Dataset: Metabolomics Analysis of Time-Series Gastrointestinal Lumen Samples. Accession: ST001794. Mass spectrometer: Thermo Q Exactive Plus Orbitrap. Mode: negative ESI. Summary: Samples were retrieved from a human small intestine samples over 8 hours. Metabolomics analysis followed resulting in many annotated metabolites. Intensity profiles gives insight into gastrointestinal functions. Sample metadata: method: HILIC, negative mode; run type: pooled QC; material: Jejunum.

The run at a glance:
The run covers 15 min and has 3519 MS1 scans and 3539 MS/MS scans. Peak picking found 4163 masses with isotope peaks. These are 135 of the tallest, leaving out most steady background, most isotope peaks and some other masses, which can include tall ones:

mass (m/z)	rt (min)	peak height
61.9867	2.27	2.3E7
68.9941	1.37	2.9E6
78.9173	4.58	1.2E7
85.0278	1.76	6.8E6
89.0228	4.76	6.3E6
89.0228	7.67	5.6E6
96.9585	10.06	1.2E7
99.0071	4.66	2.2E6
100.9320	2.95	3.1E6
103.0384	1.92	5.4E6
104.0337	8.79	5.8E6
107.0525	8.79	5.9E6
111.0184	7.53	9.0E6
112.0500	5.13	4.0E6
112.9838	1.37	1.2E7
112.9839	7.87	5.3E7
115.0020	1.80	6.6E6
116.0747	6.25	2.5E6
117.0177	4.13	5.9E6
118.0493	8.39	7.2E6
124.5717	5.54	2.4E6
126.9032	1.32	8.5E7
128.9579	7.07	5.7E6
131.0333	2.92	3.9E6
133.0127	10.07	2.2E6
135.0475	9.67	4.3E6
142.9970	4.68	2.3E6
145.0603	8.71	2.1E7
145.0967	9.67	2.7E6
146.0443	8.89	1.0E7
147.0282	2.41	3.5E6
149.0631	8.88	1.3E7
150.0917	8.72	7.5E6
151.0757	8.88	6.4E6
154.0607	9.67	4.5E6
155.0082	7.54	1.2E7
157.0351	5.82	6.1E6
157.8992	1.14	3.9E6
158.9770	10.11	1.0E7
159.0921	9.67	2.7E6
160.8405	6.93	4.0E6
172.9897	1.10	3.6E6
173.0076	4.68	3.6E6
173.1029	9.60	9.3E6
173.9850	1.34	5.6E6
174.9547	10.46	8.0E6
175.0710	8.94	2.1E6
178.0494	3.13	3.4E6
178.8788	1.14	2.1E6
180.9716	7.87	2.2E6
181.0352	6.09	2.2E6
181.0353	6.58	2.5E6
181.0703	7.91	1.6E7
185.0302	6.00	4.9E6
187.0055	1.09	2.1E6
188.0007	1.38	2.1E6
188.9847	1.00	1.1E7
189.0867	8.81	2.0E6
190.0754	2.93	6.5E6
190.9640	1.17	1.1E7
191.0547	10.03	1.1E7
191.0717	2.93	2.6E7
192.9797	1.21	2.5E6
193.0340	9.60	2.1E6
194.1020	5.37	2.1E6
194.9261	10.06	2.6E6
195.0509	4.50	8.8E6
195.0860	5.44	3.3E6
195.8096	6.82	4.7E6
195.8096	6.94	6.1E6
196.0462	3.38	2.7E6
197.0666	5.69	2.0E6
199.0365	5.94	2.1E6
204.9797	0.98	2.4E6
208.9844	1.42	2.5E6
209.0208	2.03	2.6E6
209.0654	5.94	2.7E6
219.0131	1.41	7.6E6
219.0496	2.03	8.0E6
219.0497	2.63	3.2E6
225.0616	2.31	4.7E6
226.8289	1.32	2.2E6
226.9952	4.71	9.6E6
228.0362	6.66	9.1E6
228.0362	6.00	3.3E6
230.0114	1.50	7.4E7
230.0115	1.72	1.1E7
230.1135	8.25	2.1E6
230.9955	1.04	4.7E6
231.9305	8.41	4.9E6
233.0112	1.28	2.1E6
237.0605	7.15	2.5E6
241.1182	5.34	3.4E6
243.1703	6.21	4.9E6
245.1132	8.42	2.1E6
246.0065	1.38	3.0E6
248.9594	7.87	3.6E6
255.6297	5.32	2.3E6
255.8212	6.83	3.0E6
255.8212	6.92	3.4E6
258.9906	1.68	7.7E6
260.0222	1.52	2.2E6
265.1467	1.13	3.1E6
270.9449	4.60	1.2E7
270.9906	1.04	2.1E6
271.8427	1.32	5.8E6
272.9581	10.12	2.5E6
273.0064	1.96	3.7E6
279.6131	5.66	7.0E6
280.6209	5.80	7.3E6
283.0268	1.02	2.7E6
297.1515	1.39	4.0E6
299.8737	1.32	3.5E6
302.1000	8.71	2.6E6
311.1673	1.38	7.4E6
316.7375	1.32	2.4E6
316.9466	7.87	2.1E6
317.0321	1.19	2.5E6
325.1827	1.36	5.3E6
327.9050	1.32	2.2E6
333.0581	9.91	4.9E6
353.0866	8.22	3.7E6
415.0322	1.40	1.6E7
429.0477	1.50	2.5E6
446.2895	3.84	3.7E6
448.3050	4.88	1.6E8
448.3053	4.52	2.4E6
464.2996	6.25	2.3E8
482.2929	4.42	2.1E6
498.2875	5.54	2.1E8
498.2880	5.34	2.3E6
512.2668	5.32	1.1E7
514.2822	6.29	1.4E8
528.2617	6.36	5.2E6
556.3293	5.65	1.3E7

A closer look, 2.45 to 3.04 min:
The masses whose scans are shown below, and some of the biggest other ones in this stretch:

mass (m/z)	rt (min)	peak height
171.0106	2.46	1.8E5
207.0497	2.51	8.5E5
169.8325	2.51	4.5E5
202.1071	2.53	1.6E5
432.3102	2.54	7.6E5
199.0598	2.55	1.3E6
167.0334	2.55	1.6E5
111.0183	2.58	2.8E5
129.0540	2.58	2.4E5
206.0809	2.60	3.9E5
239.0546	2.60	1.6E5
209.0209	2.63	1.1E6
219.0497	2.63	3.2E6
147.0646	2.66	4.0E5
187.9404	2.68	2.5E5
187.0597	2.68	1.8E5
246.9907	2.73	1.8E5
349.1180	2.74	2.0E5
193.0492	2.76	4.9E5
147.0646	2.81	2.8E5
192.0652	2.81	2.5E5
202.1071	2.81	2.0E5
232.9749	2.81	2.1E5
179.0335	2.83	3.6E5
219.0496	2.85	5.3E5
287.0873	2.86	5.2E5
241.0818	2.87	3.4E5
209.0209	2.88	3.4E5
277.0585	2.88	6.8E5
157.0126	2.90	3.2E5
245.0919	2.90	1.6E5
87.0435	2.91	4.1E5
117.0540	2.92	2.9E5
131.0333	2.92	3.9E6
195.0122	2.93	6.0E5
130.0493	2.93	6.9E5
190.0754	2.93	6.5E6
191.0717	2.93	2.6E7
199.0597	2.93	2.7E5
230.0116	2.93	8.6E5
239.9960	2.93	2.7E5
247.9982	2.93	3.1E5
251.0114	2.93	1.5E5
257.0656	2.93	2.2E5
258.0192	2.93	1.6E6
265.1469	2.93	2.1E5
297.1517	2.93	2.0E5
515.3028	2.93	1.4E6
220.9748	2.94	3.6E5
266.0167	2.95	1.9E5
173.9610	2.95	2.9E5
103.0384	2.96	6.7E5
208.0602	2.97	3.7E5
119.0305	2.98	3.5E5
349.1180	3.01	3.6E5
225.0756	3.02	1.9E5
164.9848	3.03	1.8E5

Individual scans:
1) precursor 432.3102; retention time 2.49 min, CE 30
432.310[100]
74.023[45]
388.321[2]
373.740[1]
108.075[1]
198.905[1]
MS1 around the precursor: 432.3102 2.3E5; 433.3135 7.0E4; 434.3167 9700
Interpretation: [M-H]- of C26H43NO4, probably Glycolithocholic acid, CC(CCC(=O)NCC(=O)O)C1CCC2C3CCC4CC(O)CCC4(C)C3CCC12C. Likely class: Steroids and steroid derivatives.
Fragment ions:
  432.310 precursor
  74.023 C2H4NO2- glycinate
Possible structures for C26H43NO4 [M-H]- (probability):
  74% Glycolithocholic acid, CC(CCC(=O)NCC(=O)O)C1CCC2C3CCC4CC(O)CCC4(C)C3CCC12C
  26% other

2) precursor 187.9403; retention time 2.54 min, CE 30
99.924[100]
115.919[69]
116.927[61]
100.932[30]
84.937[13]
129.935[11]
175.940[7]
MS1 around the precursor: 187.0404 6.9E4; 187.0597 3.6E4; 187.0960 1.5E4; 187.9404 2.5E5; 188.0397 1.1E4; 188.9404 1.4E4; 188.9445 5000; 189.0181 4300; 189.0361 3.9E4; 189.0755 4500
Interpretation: Reads as inorganic or metal-containing ion.

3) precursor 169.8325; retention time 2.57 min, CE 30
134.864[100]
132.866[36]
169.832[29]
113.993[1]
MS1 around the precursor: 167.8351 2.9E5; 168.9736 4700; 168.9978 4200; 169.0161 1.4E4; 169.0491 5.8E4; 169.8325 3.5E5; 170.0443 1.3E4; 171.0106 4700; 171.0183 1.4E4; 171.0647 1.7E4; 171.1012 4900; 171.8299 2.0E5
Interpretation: Reads as inorganic or metal-containing ion. A better scan would help confirm this.

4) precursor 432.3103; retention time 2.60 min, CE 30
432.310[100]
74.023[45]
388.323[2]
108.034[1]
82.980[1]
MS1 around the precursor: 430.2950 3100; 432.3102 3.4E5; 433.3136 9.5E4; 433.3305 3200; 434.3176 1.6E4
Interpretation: Likely Glycolithocholic acid, CC(CCC(=O)NCC(=O)O)C1CCC2C3CCC4CC(O)CCC4(C)C3CCC12C or a close isomer (C26H43NO4, [M-H]-). Likely class: Steroids and steroid derivatives.
Fragment ions:
  432.310 precursor
  74.023 C2H4NO2-
Possible structures for C26H43NO4 [M-H]- (probability):
  32% Glycolithocholic acid, CC(CCC(=O)NCC(=O)O)C1CCC2C3CCC4CC(O)CCC4(C)C3CCC12C
  68% other

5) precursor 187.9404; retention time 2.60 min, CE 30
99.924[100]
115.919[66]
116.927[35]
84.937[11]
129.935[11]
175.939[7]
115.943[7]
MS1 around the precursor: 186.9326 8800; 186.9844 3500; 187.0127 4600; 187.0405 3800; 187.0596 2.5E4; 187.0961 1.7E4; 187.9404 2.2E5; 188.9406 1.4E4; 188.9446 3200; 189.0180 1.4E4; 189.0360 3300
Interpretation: Reads as inorganic or metal-containing ion.

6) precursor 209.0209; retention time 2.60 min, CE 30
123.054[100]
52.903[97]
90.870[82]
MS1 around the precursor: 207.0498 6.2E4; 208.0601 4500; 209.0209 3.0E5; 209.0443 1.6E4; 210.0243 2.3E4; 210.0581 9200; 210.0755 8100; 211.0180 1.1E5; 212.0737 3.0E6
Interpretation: Tentative composition C7H10ClO5-. This ion alone may not settle the call. Some main peaks are unassigned, so the spectrum may be mixed.

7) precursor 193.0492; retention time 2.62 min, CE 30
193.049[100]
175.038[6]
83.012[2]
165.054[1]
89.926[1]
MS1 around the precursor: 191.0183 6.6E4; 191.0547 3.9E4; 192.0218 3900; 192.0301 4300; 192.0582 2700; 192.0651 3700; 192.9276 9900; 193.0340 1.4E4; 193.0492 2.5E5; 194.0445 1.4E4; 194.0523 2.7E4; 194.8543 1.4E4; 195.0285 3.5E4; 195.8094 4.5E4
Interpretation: Likely formula C10H10O4 ([M-H]-, ion C10H9O4-).
Fragment ions:
  193.049 precursor
  175.038 C10H7O3- (H2O lost)
  165.054 C9H9O3- (CO lost)
  83.012 C4H3O2-

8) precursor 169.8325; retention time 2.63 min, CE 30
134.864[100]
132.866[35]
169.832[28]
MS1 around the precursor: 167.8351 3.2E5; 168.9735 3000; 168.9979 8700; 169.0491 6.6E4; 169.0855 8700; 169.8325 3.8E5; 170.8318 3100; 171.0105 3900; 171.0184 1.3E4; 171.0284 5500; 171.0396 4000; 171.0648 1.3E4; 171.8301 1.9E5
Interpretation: Reads as inorganic or metal-containing ion. A better scan would help confirm this.

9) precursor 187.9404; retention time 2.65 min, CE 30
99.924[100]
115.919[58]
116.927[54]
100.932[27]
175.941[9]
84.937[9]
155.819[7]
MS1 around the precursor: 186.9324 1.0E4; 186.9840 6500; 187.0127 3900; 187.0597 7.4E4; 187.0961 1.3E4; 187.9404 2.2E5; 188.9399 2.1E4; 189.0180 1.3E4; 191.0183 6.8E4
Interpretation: Reads as inorganic or metal-containing ion.

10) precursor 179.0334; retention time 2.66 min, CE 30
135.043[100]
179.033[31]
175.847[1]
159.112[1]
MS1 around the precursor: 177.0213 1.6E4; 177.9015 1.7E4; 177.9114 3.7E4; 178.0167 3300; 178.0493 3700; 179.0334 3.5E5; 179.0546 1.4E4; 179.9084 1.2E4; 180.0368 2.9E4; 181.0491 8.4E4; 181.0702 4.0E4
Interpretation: Likely formula C9H8O4 ([M-H]-, ion C9H7O4-).
Fragment ions:
  179.033 precursor
  135.043 C8H7O2- (CO2 lost)
Possible structures for C9H8O4 [M-H]- (probability):
  32% Caffeic acid, O=C(O)C=Cc1ccc(O)c(O)c1
  4% 2,3-Dihydroxycinnamic acid, O=C(O)C=Cc1cccc(O)c1O
  64% other

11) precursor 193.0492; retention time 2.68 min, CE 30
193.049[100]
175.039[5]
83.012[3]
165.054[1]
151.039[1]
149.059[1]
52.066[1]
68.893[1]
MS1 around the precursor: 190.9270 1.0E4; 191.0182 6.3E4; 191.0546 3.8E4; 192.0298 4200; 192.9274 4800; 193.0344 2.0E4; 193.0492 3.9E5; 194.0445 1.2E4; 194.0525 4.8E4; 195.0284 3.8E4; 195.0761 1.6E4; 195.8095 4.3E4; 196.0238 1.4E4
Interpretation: Likely formula C10H10O4 ([M-H]-, ion C10H9O4-).
Fragment ions:
  193.049 precursor
  175.039 C10H7O3- (H2O lost)
  165.054 C9H9O3- (CO lost)
  151.039 C8H7O3- (C2H2O lost)
  149.059 C9H9O2- (CO2 lost)
  83.012 C4H3O2-

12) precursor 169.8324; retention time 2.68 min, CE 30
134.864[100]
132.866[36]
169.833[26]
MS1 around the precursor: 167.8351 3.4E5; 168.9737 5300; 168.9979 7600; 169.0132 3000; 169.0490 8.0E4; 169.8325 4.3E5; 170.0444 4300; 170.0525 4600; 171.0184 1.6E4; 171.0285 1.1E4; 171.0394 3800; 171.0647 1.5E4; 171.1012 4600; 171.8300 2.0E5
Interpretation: Reads as inorganic or metal-containing ion. A better scan would help confirm this.

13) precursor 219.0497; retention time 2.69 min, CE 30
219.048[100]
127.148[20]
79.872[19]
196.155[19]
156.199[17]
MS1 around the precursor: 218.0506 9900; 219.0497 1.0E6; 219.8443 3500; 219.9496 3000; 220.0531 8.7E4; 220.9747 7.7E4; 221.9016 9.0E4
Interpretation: Tentative composition C8H11O7-. A better scan would help confirm this.

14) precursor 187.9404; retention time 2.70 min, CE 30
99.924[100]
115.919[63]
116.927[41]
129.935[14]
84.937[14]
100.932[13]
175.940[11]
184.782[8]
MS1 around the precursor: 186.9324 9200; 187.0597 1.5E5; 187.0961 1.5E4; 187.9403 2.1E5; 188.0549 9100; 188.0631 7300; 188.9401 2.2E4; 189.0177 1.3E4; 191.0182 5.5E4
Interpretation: Reads as inorganic or metal-containing ion.

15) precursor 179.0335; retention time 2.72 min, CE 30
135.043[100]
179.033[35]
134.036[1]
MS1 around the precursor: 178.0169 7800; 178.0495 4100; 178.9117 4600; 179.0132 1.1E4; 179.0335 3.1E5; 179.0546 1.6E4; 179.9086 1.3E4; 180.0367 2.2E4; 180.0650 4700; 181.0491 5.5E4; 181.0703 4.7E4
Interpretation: Tentative composition C9H7O4-.
Fragment ions:
  179.033 precursor
  135.043 C8H7O2- (CO2 lost)
Possible structures for C9H8O4 [M-H]- (probability):
  14% Caffeic acid, O=C(O)C=Cc1ccc(O)c(O)c1
  86% other

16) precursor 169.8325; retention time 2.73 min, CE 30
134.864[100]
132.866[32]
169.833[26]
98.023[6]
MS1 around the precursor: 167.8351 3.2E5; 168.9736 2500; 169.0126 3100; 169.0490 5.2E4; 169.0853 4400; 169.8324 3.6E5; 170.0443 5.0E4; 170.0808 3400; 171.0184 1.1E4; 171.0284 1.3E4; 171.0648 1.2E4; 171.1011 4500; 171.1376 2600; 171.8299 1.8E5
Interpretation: Reads as inorganic or metal-containing ion.

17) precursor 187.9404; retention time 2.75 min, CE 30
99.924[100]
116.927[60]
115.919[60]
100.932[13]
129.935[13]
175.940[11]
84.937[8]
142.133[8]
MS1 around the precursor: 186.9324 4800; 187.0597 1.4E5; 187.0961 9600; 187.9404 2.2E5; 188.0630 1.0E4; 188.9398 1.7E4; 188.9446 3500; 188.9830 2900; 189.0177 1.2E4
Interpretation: Reads as inorganic or metal-containing ion.

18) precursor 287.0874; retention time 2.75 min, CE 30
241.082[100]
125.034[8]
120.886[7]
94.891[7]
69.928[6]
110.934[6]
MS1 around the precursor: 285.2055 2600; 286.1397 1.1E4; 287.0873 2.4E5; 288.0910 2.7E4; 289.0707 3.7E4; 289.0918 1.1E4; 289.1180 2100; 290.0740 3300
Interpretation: Tentative composition C11H15N2O7-. A better scan would help confirm this.
Fragment ions:
  241.082 C10H13N2O5- (CH2O2 lost)
  125.034 C5H5N2O2-

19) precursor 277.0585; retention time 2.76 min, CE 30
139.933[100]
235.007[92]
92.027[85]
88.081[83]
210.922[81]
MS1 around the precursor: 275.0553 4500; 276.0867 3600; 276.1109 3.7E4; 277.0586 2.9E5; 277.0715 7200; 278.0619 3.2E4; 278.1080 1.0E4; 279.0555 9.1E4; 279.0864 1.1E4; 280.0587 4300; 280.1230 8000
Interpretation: Appears at about the same time as scan 18, and together they fit one molecule, C10H14N2O5, as [M+HCOO]- there and [M+Cl]- here. The ion is then C10H14ClN2O5-.

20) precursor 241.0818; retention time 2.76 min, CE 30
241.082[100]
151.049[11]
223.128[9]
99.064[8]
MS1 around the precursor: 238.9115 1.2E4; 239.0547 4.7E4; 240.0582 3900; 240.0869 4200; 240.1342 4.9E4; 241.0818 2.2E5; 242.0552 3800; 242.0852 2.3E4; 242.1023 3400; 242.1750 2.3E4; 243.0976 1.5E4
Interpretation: Elutes with scan 18, and the two masses fit one molecule, C10H14N2O5, as [M+HCOO]- there and [M-H]- here. The ion is then C10H13N2O5-.

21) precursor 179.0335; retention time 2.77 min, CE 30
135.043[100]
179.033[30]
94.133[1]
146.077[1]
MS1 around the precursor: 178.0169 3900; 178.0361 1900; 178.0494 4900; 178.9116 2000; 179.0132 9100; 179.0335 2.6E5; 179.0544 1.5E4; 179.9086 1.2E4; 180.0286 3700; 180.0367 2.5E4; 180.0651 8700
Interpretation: Likely formula C9H8O4 ([M-H]-, ion C9H7O4-).
Fragment ions:
  179.033 precursor
  135.043 C8H7O2- (CO2 lost)
Possible structures for C9H8O4 [M-H]- (probability):
  32% Caffeic acid, O=C(O)C=Cc1ccc(O)c(O)c1
  6% 2,3-Dihydroxycinnamic acid, O=C(O)C=Cc1cccc(O)c1O
  4% COC(=O)c1ccc(C(=O)O)cc1
  58% other

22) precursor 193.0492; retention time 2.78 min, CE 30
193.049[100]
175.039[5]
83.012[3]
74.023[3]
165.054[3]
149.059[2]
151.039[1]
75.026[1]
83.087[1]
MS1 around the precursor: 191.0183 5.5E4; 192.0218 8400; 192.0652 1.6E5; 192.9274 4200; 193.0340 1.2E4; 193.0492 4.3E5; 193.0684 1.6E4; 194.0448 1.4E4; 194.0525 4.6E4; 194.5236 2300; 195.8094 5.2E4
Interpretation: Likely formula C10H10O4 ([M-H]-, ion C10H9O4-).
Fragment ions:
  193.049 precursor
  175.039 C10H7O3- (H2O lost)
  165.054 C9H9O3- (CO lost)
  151.039 C8H7O3- (C2H2O lost)
  149.059 C9H9O2- (CO2 lost)
  83.012 C4H3O2-

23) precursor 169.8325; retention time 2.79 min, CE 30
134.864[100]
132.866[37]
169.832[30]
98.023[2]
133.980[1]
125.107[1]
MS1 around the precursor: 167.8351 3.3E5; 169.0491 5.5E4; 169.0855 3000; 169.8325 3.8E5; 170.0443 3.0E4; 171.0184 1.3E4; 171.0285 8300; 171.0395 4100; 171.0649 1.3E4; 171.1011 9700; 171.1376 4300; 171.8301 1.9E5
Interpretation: Reads as inorganic or metal-containing ion. A better scan would help confirm this.

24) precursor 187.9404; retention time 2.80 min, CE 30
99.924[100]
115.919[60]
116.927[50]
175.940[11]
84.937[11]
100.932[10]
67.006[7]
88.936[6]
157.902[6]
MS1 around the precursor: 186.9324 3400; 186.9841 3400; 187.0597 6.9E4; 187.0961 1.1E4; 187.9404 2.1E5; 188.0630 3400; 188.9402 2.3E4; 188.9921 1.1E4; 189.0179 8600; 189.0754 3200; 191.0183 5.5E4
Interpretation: Reads as inorganic or metal-containing ion.

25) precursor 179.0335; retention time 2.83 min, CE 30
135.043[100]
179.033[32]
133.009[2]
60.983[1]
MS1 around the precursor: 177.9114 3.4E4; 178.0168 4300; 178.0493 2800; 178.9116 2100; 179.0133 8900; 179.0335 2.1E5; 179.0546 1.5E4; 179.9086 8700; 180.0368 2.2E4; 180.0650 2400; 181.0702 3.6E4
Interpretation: Likely formula C9H8O4 ([M-H]-, ion C9H7O4-).
Fragment ions:
  179.033 precursor
  135.043 C8H7O2- (CO2 lost)
Possible structures for C9H8O4 [M-H]- (probability):
  18% Caffeic acid, O=C(O)C=Cc1ccc(O)c(O)c1
  3% COC(=O)c1ccc(C(=O)O)cc1
  79% other

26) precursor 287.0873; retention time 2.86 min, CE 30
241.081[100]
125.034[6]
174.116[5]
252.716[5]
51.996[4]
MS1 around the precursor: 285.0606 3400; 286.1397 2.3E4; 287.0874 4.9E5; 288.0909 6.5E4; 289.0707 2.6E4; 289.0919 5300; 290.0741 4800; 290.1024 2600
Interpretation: Composition C11H15N2O7-; not identified further.
Fragment ions:
  241.081 C10H13N2O5- (CH2O2 lost)
  125.034 C5H5N2O2-

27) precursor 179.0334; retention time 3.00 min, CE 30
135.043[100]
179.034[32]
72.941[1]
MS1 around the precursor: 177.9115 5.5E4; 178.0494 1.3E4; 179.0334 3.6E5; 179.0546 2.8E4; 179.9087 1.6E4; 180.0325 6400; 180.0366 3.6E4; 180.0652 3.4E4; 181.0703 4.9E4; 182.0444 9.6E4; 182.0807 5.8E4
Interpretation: Likely formula C9H8O4 ([M-H]-, ion C9H7O4-).
Fragment ions:
  179.034 precursor
  135.043 C8H7O2- (CO2 lost)
Possible structures for C9H8O4 [M-H]- (probability):
  32% Caffeic acid, O=C(O)C=Cc1ccc(O)c(O)c1
  7% 2,3-Dihydroxycinnamic acid, O=C(O)C=Cc1cccc(O)c1O
  6% COC(=O)c1ccc(C(=O)O)cc1
  55% other

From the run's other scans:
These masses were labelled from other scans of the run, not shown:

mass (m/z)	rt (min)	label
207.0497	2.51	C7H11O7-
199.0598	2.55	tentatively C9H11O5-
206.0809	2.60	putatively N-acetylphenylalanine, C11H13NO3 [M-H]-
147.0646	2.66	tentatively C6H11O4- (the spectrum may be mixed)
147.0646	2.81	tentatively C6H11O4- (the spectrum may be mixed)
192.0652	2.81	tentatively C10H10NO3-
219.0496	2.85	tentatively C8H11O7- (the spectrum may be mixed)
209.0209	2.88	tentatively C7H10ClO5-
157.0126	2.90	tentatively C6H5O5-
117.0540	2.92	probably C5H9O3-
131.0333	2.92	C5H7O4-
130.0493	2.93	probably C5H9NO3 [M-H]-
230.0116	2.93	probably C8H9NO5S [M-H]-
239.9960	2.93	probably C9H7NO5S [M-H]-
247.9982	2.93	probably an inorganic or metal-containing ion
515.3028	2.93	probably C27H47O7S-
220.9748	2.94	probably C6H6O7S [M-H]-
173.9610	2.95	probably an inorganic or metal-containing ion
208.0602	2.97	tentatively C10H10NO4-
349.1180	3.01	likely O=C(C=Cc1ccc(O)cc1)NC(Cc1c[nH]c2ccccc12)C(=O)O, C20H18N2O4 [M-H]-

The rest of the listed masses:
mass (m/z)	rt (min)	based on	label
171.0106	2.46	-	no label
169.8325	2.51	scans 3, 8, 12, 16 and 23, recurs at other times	probably an inorganic or metal-containing ion (perhaps background, or a peak's tail)
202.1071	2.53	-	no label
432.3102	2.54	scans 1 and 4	likely Glycolithocholic acid, C26H43NO4 [M-H]-
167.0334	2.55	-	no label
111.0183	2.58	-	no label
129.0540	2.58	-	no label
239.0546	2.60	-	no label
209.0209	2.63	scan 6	tentatively C7H10ClO5- (the spectrum may be mixed)
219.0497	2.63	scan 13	tentatively C8H11O7-
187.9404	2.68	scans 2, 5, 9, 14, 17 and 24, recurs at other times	probably an inorganic or metal-containing ion (perhaps background, or a peak's tail)
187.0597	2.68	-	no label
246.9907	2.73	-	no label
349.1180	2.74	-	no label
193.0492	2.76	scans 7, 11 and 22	probably C10H10O4 [M-H]-
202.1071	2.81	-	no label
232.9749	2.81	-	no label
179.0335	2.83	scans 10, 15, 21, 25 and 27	probably C9H8O4 [M-H]-
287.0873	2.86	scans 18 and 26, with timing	probably [M+HCOO]- of the molecule that gives 277.0585 (C10H14N2O5)
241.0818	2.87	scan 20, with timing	probably [M-H]- of the molecule that gives 277.0585 (C10H14N2O5)
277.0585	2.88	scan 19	probably C10H14ClN2O5- (the spectrum may be mixed), which with 241.0818 and 287.0873 fits [M+Cl]- of C10H14N2O5
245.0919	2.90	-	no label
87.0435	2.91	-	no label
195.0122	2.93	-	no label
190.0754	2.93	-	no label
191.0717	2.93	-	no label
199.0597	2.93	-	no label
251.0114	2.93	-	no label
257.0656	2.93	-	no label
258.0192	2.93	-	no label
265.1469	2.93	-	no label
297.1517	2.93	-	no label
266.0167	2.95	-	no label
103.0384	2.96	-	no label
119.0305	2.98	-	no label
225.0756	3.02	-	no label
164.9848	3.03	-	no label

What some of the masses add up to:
- At 2.88 min, 3 masses probably come from one molecule, C10H14N2O5: 277.0585 [M+Cl]-, 241.0818 [M-H]- and 287.0873 [M+HCOO]-.